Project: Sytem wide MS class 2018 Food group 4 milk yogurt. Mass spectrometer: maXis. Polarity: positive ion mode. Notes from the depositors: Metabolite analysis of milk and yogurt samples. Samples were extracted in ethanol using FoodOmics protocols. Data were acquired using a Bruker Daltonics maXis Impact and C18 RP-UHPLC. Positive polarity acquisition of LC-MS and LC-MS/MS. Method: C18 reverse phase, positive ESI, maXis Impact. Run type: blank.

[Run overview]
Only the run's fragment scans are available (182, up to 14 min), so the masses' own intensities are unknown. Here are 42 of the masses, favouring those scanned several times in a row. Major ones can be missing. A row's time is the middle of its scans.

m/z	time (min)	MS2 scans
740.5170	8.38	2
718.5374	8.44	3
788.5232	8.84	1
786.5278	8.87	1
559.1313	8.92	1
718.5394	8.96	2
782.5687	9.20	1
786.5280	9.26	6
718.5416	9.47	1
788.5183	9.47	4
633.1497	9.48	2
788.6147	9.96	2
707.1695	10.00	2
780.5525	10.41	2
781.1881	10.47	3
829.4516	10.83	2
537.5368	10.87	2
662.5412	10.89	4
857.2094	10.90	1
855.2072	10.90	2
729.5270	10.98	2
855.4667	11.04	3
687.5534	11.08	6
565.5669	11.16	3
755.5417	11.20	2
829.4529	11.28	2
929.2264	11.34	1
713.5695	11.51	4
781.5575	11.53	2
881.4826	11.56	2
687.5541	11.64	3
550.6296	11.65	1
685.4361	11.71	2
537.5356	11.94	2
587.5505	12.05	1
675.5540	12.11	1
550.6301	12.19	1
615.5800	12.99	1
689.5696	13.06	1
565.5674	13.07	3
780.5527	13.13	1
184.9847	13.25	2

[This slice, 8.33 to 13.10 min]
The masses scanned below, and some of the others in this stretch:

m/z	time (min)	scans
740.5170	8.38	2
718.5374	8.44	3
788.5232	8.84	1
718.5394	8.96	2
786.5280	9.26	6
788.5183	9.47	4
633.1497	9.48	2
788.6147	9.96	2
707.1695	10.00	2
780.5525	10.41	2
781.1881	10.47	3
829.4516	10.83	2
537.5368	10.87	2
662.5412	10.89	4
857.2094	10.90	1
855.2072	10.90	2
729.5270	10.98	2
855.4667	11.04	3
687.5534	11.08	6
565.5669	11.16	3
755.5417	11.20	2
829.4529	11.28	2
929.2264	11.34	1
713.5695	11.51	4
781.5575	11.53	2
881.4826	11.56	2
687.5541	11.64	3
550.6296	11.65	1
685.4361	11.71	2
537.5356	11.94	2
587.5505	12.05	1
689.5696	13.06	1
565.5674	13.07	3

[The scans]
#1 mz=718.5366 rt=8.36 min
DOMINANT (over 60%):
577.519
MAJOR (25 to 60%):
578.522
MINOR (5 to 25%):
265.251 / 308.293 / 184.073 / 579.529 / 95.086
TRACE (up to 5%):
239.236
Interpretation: Ion formula C39H77NO8P+; adduct and structure open.
Peak assignments:
579.529: C37H71O4+
577.519: C37H69O4+
308.293: C20H38NO+
265.251: C18H33O+
239.236: C16H31O+
184.073: C5H15NO4P+
95.086: C7H11+

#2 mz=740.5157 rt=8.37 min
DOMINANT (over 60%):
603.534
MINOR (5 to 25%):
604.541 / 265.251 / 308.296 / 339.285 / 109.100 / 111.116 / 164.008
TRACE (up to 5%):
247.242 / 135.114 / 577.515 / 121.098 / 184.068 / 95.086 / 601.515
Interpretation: Lipid PE 34:1 (C39H76NO8P, [M+Na]+); chains and positions are not fixed. Another ion of the same compound would help confirm this.
Peak assignments:
604.541: C35H75NO4P+
247.242: C18H31+
164.008: C2H8NNaO4P+
111.116: C8H15+
109.100: C8H13+

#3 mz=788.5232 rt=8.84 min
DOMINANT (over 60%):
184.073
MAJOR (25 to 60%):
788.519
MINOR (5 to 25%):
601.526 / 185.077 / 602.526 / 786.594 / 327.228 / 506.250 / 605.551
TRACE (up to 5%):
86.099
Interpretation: Level 4: C45H75NO8P+.
Peak assignments:
788.519: C45H75NO8P+ (precursor)
184.073: C5H15NO4P+

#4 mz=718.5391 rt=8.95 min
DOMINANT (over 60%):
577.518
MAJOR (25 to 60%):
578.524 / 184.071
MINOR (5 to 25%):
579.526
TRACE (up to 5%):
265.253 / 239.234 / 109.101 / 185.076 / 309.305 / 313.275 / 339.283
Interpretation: Ion formula C39H77NO8P+; adduct and structure open.
Peak assignments:
577.518: C37H69O4+
265.253: C18H33O+
184.071: C5H15NO4P+

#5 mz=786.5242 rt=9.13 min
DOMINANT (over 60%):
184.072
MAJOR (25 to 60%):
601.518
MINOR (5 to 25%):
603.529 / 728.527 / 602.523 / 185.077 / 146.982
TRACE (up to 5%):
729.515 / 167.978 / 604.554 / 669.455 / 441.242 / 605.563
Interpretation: Lipid PS 36:3 (C42H76NO10P, [M+H]+); chains and positions are not fixed.
Peak assignments:
603.529: C39H71O4+
601.518: C39H69O4+
184.072: C5H15NO4P+
146.982: C4H4O4P+

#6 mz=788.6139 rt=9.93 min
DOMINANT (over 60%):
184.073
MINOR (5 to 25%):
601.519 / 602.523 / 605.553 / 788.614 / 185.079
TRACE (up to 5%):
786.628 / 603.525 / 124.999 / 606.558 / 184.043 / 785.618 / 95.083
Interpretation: Lipid: PC 36:1 (C44H86NO8P, [M+H]+).
Peak assignments:
788.614: C44H87NO8P+ (precursor)
184.073: C5H15NO4P+

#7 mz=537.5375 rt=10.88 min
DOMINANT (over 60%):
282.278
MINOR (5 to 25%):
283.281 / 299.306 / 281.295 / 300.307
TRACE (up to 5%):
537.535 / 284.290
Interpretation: Tentatively N-[2-(hexadecanoylamino)ethyl]hexadecanamide, CCCCCCCCCCCCCCCC(=O)NCCNC(=O)CCCCCCCCCCCCCCC or a related isomer (C34H68N2O2, [M+H]+).
Peak assignments:
537.535: C34H69N2O2+ (precursor)
299.306: C18H39N2O+
282.278: C18H36NO+
281.295: C18H37N2+

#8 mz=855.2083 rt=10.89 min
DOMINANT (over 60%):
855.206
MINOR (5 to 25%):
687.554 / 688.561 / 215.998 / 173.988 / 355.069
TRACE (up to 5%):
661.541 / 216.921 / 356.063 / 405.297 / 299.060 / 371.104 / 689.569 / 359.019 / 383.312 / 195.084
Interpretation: Reads as siloxane background ion. This scan alone may not settle the call.

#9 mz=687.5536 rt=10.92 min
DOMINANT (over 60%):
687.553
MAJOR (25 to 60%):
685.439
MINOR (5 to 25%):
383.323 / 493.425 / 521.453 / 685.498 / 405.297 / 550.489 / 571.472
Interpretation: Tentative composition C41H76NaO6+. This scan alone may not settle the call.

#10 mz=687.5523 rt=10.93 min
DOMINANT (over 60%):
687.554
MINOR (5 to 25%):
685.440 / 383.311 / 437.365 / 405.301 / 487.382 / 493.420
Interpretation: Ion formula C41H76NaO6+; adduct and structure open. This scan alone may not settle the call.

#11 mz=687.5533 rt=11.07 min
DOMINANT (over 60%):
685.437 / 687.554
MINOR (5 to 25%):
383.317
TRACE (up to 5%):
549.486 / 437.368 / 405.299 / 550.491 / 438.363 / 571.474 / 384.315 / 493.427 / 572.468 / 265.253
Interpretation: Ion formula C41H76NaO6+; adduct and structure open.

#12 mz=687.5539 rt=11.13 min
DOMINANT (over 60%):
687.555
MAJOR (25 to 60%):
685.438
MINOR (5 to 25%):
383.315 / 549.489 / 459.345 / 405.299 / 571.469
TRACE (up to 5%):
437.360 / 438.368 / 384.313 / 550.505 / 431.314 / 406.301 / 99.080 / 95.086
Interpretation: Ion formula C41H76NaO6+; adduct and structure open. Class: Glycerolipids.
Peak assignments:
687.555: C41H76NaO6+ (precursor)
571.469: C35H64NaO4+
549.489: C35H65O4+
459.345: C27H48NaO4+
431.314: C25H44NaO4+
383.315: C23H43O4+
99.080: C6H11O+
95.086: C7H11+

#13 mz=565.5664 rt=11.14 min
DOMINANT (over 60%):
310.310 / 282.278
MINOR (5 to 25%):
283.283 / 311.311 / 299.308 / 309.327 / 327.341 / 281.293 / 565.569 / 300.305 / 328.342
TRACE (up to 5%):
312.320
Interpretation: Tentatively N-[2-(hexadecanoylamino)ethyl]octadecanamide, CCCCCCCCCCCCCCCCCC(=O)NCCNC(=O)CCCCCCCCCCCCCCC or a related isomer (C36H72N2O2, [M+H]+). Class: Fatty Acyls.
Possible structures for C36H72N2O2 [M+H]+ (probability):
0.43 N-[2-(hexadecanoylamino)ethyl]octadecanamide, CCCCCCCCCCCCCCCCCC(=O)NCCNC(=O)CCCCCCCCCCCCCCC
0.57 something else
Peak assignments:
565.569: C36H73N2O2+ (precursor)
310.310: C20H40NO+
309.327: C20H41N2+
282.278: C18H36NO+
281.293: C18H37N2+

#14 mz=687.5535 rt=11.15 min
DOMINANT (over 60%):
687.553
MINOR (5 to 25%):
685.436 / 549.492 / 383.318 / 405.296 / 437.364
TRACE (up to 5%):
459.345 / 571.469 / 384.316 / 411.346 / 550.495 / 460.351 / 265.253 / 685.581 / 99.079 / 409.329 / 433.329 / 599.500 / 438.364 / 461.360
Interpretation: Ion formula C41H76NaO6+; adduct and structure open. This scan alone may not settle the call.

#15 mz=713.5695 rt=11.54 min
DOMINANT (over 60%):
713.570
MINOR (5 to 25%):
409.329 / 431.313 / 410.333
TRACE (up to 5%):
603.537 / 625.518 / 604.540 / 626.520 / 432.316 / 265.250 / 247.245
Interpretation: Likely formula C43H78O6 ([M+Na]+, ion C43H78NaO6+).

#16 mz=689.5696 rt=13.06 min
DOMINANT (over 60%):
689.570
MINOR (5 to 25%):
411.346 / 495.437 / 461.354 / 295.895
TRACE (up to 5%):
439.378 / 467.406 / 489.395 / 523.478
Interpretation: Tentative composition C41H78NaO6+.
Peak assignments:
689.570: C41H78NaO6+ (precursor)
523.478: C35H64NaO+
461.354: C27H50NaO4+
439.378: C27H51O4+
411.346: C25H47O4+

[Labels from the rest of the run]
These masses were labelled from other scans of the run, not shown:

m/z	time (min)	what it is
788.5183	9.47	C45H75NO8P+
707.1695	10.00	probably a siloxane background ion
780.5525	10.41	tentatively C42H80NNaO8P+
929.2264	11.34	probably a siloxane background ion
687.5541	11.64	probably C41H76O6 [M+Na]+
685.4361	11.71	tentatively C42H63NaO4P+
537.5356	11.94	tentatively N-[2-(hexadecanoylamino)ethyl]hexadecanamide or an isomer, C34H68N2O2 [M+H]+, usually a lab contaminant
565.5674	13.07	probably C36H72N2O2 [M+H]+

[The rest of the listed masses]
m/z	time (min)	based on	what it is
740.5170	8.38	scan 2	likely PE 34:1, C39H76NO8P [M+Na]+
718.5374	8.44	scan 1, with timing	probably [M+H]+ of the molecule that gives 740.5170 (likely PE 34:1)
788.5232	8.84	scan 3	C45H75NO8P+
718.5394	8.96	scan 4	C39H77NO8P+
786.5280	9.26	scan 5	PS 36:3, C42H76NO10P [M+H]+
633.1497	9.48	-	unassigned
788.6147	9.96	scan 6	PC 36:1, C44H86NO8P [M+H]+
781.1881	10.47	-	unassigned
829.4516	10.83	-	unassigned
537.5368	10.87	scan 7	tentatively N-[2-(hexadecanoylamino)ethyl]hexadecanamide or an isomer, C34H68N2O2 [M+H]+, usually a lab contaminant
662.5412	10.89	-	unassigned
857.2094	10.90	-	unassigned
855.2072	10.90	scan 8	probably a siloxane background ion
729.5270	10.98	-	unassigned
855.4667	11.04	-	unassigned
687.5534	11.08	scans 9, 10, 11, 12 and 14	tentatively C41H76NaO6+
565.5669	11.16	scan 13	tentatively N-[2-(hexadecanoylamino)ethyl]octadecanamide or an isomer, C36H72N2O2 [M+H]+, usually a lab contaminant
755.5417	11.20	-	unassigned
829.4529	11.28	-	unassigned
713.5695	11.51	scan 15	probably C43H78O6 [M+Na]+
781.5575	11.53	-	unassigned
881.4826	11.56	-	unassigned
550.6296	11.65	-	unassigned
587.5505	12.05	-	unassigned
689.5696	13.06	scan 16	tentatively C41H78NaO6+

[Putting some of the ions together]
- At 8.38 min, 2 masses probably come from one molecule, likely PE 34:1 (C39H76NO8P): 740.5170 [M+Na]+ and 718.5374 [M+H]+.